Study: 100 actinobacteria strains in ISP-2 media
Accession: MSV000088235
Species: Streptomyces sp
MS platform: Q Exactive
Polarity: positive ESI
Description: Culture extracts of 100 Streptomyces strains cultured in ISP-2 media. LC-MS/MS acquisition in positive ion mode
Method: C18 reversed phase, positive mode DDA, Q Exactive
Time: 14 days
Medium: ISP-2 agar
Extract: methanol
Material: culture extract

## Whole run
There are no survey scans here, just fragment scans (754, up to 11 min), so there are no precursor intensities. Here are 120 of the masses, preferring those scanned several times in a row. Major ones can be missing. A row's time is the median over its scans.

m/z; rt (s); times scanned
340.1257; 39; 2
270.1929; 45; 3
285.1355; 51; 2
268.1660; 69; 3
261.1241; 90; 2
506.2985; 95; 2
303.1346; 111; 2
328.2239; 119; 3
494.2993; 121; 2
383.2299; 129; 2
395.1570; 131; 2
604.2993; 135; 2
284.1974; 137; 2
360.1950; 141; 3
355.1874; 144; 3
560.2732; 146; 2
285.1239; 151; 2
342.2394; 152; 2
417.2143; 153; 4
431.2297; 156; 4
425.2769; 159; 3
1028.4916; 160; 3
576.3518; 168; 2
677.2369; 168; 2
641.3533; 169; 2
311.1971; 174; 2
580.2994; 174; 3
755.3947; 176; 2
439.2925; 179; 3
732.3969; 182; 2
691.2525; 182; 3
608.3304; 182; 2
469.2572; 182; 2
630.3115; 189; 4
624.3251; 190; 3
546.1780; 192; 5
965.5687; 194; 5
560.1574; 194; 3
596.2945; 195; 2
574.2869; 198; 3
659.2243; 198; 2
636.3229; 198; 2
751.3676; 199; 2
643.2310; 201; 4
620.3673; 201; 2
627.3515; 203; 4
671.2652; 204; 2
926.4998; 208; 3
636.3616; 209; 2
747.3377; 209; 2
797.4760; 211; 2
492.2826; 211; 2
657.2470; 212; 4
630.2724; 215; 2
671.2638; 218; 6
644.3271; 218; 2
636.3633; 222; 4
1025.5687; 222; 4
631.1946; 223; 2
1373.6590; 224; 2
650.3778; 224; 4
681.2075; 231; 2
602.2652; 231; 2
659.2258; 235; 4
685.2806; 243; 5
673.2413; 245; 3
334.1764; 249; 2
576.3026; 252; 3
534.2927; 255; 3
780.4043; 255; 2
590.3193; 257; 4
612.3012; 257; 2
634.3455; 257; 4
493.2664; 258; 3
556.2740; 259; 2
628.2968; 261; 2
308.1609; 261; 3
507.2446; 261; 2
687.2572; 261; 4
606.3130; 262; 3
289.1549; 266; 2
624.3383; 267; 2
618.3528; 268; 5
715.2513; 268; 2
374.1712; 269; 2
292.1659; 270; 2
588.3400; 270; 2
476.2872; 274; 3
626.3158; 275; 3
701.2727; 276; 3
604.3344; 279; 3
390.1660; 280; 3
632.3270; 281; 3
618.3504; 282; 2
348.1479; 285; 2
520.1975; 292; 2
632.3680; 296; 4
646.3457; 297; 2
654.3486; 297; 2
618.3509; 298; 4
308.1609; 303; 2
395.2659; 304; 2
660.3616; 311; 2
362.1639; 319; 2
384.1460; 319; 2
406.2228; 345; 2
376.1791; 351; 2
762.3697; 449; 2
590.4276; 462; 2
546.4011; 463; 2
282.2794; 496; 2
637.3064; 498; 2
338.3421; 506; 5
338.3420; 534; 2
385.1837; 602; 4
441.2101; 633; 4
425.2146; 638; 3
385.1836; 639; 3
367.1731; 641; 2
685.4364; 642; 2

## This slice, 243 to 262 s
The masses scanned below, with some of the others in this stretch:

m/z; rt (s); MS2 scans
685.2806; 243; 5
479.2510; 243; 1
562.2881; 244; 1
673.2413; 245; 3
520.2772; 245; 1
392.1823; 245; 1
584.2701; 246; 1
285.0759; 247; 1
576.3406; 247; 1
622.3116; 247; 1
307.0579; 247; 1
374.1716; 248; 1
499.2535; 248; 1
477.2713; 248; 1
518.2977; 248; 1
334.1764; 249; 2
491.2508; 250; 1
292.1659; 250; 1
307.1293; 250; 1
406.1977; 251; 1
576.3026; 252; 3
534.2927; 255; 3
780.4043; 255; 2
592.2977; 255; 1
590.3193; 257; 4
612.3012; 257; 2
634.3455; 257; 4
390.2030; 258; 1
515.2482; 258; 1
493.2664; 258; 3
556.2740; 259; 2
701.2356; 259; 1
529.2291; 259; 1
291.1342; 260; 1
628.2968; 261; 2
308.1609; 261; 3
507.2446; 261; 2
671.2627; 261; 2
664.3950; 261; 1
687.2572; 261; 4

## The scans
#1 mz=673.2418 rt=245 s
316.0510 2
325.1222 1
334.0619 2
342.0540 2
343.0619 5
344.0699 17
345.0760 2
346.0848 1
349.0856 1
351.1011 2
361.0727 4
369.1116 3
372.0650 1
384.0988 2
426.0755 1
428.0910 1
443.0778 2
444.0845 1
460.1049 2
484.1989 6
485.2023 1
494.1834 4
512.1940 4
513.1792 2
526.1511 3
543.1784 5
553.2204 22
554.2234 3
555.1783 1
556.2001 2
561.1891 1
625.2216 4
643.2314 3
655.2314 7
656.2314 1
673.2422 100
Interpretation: Tentative composition C32H38N6NaO7S+.
Annotated peaks:
625.2216 C31H34N6NaO5S+ (loss of CH4O2)
643.2314 C31H36N6NaO6S+ (loss of CH2O)
655.2314 C32H36N6NaO6S+ (loss of H2O)
673.2422 C32H38N6NaO7S+ precursor

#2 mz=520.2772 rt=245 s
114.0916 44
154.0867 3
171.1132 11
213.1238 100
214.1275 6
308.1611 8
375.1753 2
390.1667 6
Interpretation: Fragments with one fitting formula: 114.0916 C6H12NO+. Ranked ion formulas (unconfirmed): C23H43N3O8P+, score 0.29.

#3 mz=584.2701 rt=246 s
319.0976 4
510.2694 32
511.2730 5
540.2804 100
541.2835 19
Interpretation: Likely formula C27H39N5O8 ([M+Na]+, ion C27H39N5NaO8+). Another ion of the same compound would help confirm this.
Annotated peaks:
510.2694 C25H37N5NaO5+ (loss of C2H2O3)
540.2804 C26H39N5NaO6+ (loss of CO2)

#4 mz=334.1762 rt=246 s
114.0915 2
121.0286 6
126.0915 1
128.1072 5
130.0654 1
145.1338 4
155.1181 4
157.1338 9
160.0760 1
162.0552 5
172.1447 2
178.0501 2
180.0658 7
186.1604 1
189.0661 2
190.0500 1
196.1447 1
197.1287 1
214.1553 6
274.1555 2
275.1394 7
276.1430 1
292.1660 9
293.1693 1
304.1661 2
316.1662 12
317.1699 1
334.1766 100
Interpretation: Likely formula C17H23N3O4 ([M+H]+, ion C17H24N3O4+).
Annotated peaks:
114.0915 C6H12NO+
121.0286 C7H5O2+
126.0915 C7H12NO+
128.1072 C7H14NO+
130.0654 C9H8N+
145.1338 C7H17N2O+ (loss of C10H7NO3)
155.1181 C8H15N2O+ (loss of C9H9NO3)
157.1338 C8H17N2O+ (loss of C9H7NO3)
160.0760 C10H10NO+ (loss of C7H14N2O3)
162.0552 C9H8NO2+ (loss of C8H16N2O2)
172.1447 C8H18N3O+ (loss of C9H6O3)
178.0501 C9H8NO3+ (loss of C8H16N2O)
180.0658 C9H10NO3+ (loss of C8H14N2O)
186.1604 C9H20N3O+ (loss of C8H4O3)
189.0661 C10H9N2O2+ (loss of C7H15NO2)
190.0500 C10H8NO3+ (loss of C7H16N2O)
196.1447 C10H18N3O+ (loss of C7H6O3)
197.1287 C10H17N2O2+ (loss of C7H7NO2)
214.1553 C10H20N3O2+ (loss of C7H4O2)
274.1555 C15H20N3O2+ (loss of C2H4O2)
275.1394 C15H19N2O3+ (loss of C2H5NO)
292.1660 C15H22N3O3+ (loss of C2H2O)
304.1661 C16H22N3O3+ (loss of CH2O)
316.1662 C17H22N3O3+ (loss of H2O)
334.1766 C17H24N3O4+ precursor
Chance of each structure for C17H23N3O4 [M+H]+:
CC(=O)NCCCCCNC(=O)C1COC(c2ccccc2O)=N1 (in silico) 0.10
something else 0.90

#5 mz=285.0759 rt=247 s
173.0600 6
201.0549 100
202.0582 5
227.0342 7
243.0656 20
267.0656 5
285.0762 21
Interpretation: Likely formula C16H12O5 ([M+H]+, ion C16H13O5+).
Annotated peaks:
173.0600 C11H9O2+ (loss of C5H4O3)
201.0549 C12H9O3+ (loss of C4H4O2)
227.0342 C13H7O4+ (loss of C3H6O)
243.0656 C14H11O4+ (loss of C2H2O)
267.0656 C16H11O4+ (loss of H2O)
285.0762 C16H13O5+ precursor
Chance of each structure for C16H12O5 [M+H]+:
5-[(4-hydroxy-6-oxopyran-2-yl)methyl]-2-methylchromen-4-one, Cc1cc(=O)c2c(Cc3cc(O)cc(=O)o3)cccc2o1 0.20
Dehydromutactin, Cc1cc(O)c2c(O)cccc2c1-c1cc(O)cc(=O)o1 0.12
something else 0.68

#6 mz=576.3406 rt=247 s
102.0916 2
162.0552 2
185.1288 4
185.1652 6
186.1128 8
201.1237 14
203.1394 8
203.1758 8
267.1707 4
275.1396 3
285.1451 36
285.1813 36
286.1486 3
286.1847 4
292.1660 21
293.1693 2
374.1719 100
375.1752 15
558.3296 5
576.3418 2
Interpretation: No confident match or formula.

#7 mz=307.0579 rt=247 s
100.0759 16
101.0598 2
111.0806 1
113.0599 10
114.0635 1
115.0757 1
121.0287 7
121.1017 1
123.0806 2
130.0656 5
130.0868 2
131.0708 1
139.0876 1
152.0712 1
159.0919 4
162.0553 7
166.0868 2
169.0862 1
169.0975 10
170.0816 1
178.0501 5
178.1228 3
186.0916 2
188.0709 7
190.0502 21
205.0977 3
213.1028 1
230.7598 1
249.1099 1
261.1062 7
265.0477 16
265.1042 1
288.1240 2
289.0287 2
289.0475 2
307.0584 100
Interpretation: Appears at about the same time as scan 5, and the two masses fit one molecule, C16H12O5, as [M+H]+ there and [M+Na]+ here. So this ion is probably C16H12NaO5+.

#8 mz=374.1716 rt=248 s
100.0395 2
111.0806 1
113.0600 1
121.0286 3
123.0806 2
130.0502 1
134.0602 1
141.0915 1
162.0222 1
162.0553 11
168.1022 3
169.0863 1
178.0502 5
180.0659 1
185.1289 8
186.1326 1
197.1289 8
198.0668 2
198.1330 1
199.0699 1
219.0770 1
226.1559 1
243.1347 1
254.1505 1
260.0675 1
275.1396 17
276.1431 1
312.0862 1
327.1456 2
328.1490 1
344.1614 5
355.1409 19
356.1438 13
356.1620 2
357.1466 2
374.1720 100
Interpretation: Likely formula C19H23N3O5 ([M+H]+, ion C19H24N3O5+).
Annotated peaks:
100.0395 C4H6NO2+
121.0286 C7H5O2+
123.0806 C8H11O+
130.0502 C5H8NO3+
134.0602 C8H8NO+
162.0553 C9H8NO2+
168.1022 C9H14NO2+
169.0863 C9H13O3+
178.0502 C9H8NO3+ (loss of C10H16N2O2)
180.0659 C9H10NO3+ (loss of C10H14N2O2)
185.1289 C9H17N2O2+ (loss of C10H7NO3)
197.1289 C10H17N2O2+ (loss of C9H7NO3)
198.0668 C11H8N3O+ (loss of C8H16O4)
254.1505 C12H20N3O3+ (loss of C7H4O2)
260.0675 C12H10N3O4+ (loss of C7H14O)
275.1396 C15H19N2O3+ (loss of C4H5NO2)
344.1614 C18H22N3O4+ (loss of CH2O)
356.1620 C19H22N3O4+ (loss of H2O)
374.1720 C19H24N3O5+ precursor

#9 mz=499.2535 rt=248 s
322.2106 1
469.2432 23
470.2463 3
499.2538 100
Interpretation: Likely formula C24H36N4O6 ([M+Na]+, ion C24H36N4NaO6+). Another ion of the same compound would help confirm this.
Annotated peaks:
469.2432 C23H34N4NaO5+ (loss of CH2O)
499.2538 C24H36N4NaO6+ precursor

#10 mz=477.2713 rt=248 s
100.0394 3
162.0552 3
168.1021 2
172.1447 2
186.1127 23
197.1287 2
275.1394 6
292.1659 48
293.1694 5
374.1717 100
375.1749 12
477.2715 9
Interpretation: Appears at about the same time as scan 9, and the two masses fit one molecule, C24H36N4O6, as [M+Na]+ there and [M+H]+ here. So this ion is probably C24H37N4O6+.
Annotated peaks:
186.1127 C9H16NO3+
275.1394 C15H19N2O3+
292.1659 C15H22N3O3+ (loss of C9H15NO3)
374.1717 C19H24N3O5+ (loss of C5H13NO)
477.2715 C24H37N4O6+ precursor

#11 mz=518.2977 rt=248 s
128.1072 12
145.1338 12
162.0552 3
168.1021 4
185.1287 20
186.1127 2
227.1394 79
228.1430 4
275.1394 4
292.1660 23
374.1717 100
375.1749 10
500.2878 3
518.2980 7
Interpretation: Tentative composition C26H40N5O6+.
Annotated peaks:
128.1072 C7H14NO+
145.1338 C7H17N2O+
185.1287 C9H17N2O2+
227.1394 C11H19N2O3+
275.1394 C15H19N2O3+
292.1660 C15H22N3O3+
374.1717 C19H24N3O5+ (loss of C7H16N2O)
518.2980 C26H40N5O6+ precursor

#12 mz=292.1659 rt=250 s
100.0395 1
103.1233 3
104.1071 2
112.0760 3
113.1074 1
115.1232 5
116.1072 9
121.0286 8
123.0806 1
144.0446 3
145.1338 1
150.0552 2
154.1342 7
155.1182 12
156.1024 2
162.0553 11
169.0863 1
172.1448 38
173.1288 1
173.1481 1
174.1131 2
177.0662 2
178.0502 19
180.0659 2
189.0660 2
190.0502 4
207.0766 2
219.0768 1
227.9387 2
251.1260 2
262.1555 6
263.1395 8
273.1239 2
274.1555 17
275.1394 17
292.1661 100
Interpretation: Tentative composition C15H22N3O3+.
Annotated peaks:
103.1233 C5H15N2+ (loss of C10H7NO3)
104.1071 C5H14NO+ (loss of C10H8N2O2)
112.0760 C6H10NO+ (loss of C9H12N2O2)
115.1232 C6H15N2+ (loss of C9H7NO3)
116.1072 C6H14NO+ (loss of C9H8N2O2)
121.0286 C7H5O2+ (loss of C8H17N3O)
144.0446 C9H6NO+ (loss of C6H16N2O2)
150.0552 C8H8NO2+ (loss of C7H14N2O)
154.1342 C8H16N3+ (loss of C7H6O3)
155.1182 C8H15N2O+ (loss of C7H7NO2)
156.1024 C8H14NO2+ (loss of C7H8N2O)
162.0553 C9H8NO2+ (loss of C6H14N2O)
172.1448 C8H18N3O+ (loss of C7H4O2)
174.1131 C8H16NO3+ (loss of C7H6N2)
177.0662 C9H9N2O2+ (loss of C6H13NO)
178.0502 C9H8NO3+ (loss of C6H14N2)
180.0659 C9H10NO3+ (loss of C6H12N2)
189.0660 C10H9N2O2+ (loss of C5H13NO)
190.0502 C10H8NO3+ (loss of C5H14N2)
207.0766 C10H11N2O3+ (loss of C5H11N)
262.1555 C14H20N3O2+ (loss of CH2O)
263.1395 C14H19N2O3+ (loss of CH3N)
274.1555 C15H20N3O2+ (loss of H2O)
275.1394 C15H19N2O3+ (loss of NH3)
292.1661 C15H22N3O3+ precursor

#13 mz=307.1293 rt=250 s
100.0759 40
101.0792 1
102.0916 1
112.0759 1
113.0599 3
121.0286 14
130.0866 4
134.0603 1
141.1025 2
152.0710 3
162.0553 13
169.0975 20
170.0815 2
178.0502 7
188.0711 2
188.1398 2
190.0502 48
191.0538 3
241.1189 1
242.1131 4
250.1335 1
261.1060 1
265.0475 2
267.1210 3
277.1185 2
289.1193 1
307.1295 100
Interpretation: Tentative composition C15H19N2O5+.
Annotated peaks:
100.0759 C5H10NO+
113.0599 C6H9O2+ (loss of C9H10N2O3)
121.0286 C7H5O2+ (loss of C8H14N2O3)
130.0866 C6H12NO2+ (loss of C9H7NO3)
152.0710 C8H10NO2+ (loss of C7H9NO3)
162.0553 C9H8NO2+ (loss of C6H11NO3)
169.0975 C8H13N2O2+ (loss of C7H6O3)
170.0815 C8H12NO3+ (loss of C7H7NO2)
178.0502 C9H8NO3+ (loss of C6H11NO2)
190.0502 C10H8NO3+ (loss of C5H11NO2)
307.1295 C15H19N2O5+ precursor

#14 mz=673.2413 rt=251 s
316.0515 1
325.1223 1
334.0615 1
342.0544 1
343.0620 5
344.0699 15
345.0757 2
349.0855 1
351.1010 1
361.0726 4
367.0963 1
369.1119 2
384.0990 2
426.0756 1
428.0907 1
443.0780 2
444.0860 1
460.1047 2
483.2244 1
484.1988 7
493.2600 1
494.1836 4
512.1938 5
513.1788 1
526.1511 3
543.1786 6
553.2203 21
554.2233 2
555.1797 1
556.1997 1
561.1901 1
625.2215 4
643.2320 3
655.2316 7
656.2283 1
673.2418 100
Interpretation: Tentative composition C32H38N6NaO7S+.
Annotated peaks:
460.1047 C21H19N5NaO4S+
625.2215 C31H34N6NaO5S+ (loss of CH4O2)
643.2320 C31H36N6NaO6S+ (loss of CH2O)
655.2316 C32H36N6NaO6S+ (loss of H2O)
673.2418 C32H38N6NaO7S+ precursor

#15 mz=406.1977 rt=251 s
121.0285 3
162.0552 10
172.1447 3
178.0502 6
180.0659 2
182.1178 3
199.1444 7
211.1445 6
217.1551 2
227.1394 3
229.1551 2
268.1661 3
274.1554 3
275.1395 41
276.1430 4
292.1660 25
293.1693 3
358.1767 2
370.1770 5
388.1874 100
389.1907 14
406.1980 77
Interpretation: Likely formula C20H27N3O6 ([M+H]+, ion C20H28N3O6+).
Annotated peaks:
162.0552 C9H8NO2+
178.0502 C9H8NO3+
199.1444 C10H19N2O2+
211.1445 C11H19N2O2+ (loss of C9H9NO4)
275.1395 C15H19N2O3+ (loss of C5H9NO3)
292.1660 C15H22N3O3+ (loss of C5H6O3)
370.1770 C20H24N3O4+ (loss of 2 H2O)
388.1874 C20H26N3O5+ (loss of H2O)
406.1980 C20H28N3O6+ precursor

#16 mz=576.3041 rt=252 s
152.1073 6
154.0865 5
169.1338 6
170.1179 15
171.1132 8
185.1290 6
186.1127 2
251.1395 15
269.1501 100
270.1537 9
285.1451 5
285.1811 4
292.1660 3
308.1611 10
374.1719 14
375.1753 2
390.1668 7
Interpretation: Fragments with one fitting formula: 170.1179 C9H16NO2+, 169.1338 C9H17N2O+, 152.1073 C9H14NO+.

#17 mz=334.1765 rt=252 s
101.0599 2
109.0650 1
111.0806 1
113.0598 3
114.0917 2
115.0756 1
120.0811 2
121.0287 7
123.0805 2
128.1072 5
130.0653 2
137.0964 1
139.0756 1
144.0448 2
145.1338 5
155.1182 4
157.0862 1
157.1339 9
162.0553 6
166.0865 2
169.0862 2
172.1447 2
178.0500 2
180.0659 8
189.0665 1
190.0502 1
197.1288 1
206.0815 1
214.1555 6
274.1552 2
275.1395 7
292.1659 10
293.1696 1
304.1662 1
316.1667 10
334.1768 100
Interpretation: Likely formula C17H23N3O4 ([M+H]+, ion C17H24N3O4+).
Annotated peaks:
101.0599 C5H9O2+
109.0650 C7H9O+
111.0806 C7H11O+
113.0598 C6H9O2+
114.0917 C6H12NO+
115.0756 C6H11O2+
120.0811 C8H10N+
121.0287 C7H5O2+
123.0805 C8H11O+
128.1072 C7H14NO+
130.0653 C9H8N+
137.0964 C9H13O+ (loss of C8H11N3O3)
139.0756 C8H11O2+ (loss of C9H13N3O2)
144.0448 C9H6NO+ (loss of C8H18N2O3)
145.1338 C7H17N2O+ (loss of C10H7NO3)
155.1182 C8H15N2O+ (loss of C9H9NO3)
157.0862 C8H13O3+ (loss of C9H11N3O)
157.1339 C8H17N2O+ (loss of C9H7NO3)
162.0553 C9H8NO2+ (loss of C8H16N2O2)
166.0865 C9H12NO2+ (loss of C8H12N2O2)
169.0862 C9H13O3+ (loss of C8H11N3O)
172.1447 C8H18N3O+ (loss of C9H6O3)
178.0500 C9H8NO3+ (loss of C8H16N2O)
180.0659 C9H10NO3+ (loss of C8H14N2O)
189.0665 C10H9N2O2+ (loss of C7H15NO2)
190.0502 C10H8NO3+ (loss of C7H16N2O)
197.1288 C10H17N2O2+ (loss of C7H7NO2)
206.0815 C11H12NO3+ (loss of C6H12N2O)
214.1555 C10H20N3O2+ (loss of C7H4O2)
274.1552 C15H20N3O2+ (loss of C2H4O2)
275.1395 C15H19N2O3+ (loss of C2H5NO)
292.1659 C15H22N3O3+ (loss of C2H2O)
304.1662 C16H22N3O3+ (loss of CH2O)
316.1667 C17H22N3O3+ (loss of H2O)
334.1768 C17H24N3O4+ precursor
Chance of each structure for C17H23N3O4 [M+H]+:
CC(=O)NCCCCCNC(=O)C1COC(c2ccccc2O)=N1 (in silico) 0.10
something else 0.90

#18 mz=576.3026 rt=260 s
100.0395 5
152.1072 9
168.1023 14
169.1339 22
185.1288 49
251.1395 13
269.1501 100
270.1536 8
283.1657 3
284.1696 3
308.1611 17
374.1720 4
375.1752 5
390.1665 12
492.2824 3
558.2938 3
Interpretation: Fragments with one fitting formula: 169.1339 C9H17N2O+, 152.1072 C9H14NO+, 100.0395 C4H6NO2+. Ranked ion formulas (unconfirmed): C28H42N5O8+, score 0.20.

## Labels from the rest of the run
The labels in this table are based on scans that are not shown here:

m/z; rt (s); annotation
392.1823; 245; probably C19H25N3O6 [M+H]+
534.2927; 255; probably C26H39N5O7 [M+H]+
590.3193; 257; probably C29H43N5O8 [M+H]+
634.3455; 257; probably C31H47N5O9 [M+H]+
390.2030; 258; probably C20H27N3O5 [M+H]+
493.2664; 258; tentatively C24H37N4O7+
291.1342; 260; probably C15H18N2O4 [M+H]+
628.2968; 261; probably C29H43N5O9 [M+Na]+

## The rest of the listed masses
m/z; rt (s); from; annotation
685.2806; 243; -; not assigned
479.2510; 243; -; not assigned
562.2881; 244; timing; probably [M+H]+ of the molecule that gives 584.2701 (C27H39N5O8)
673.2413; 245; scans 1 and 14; tentatively C32H38N6NaO7S+
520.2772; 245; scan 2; not assigned
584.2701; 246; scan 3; probably C27H39N5O8 [M+Na]+
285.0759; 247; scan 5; probably C16H12O5 [M+H]+
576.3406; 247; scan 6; not assigned
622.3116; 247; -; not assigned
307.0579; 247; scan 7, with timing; probably [M+Na]+ of the molecule that gives 285.0759 (C16H12O5)
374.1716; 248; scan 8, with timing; probably [M+H-H2O]+ of the molecule that gives 392.1823 (C19H25N3O6)
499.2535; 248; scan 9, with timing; probably [M+Na]+ of the molecule that gives 477.2713 (C24H36N4O6)
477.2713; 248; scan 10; probably C24H36N4O6 [M+H]+
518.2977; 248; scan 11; tentatively C26H40N5O6+
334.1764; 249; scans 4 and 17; probably C17H23N3O4 [M+H]+
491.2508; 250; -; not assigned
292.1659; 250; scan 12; tentatively C15H22N3O3+
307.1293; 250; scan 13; tentatively C15H19N2O5+
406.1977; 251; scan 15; probably C20H27N3O6 [M+H]+
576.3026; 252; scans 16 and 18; not assigned
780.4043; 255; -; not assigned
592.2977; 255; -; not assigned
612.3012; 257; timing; probably [M+Na]+ of the molecule that gives 590.3193 (C29H43N5O8)
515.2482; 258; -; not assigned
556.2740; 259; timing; probably [M+Na]+ of the molecule that gives 534.2927 (C26H39N5O7)
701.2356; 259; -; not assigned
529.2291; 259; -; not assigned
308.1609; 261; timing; probably [M+NH4]+ of the molecule that gives 291.1342 (C15H18N2O4)
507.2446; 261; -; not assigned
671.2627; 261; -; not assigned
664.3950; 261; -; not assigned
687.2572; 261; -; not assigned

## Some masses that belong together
- At 245 s, 2 masses probably come from one molecule, C19H25N3O6: 392.1823 [M+H]+ and 374.1716 [M+H-H2O]+.
- At 246 s, 2 masses probably come from one molecule, C27H39N5O8: 584.2701 [M+Na]+ and 562.2881 [M+H]+.
- At 247 s, 2 masses probably come from one molecule, C16H12O5: 285.0759 [M+H]+ and 307.0579 [M+Na]+.
- At 248 s, 2 masses probably come from one molecule, C24H36N4O6: 477.2713 [M+H]+ and 499.2535 [M+Na]+.
- At 255 s, 2 masses probably come from one molecule, C26H39N5O7: 534.2927 [M+H]+ and 556.2740 [M+Na]+.
- At 257 s, 2 masses probably come from one molecule, C29H43N5O8: 590.3193 [M+H]+ and 612.3012 [M+Na]+.
- At 260 s, 2 masses probably come from one molecule, C15H18N2O4: 291.1342 [M+H]+ and 308.1609 [M+NH4]+.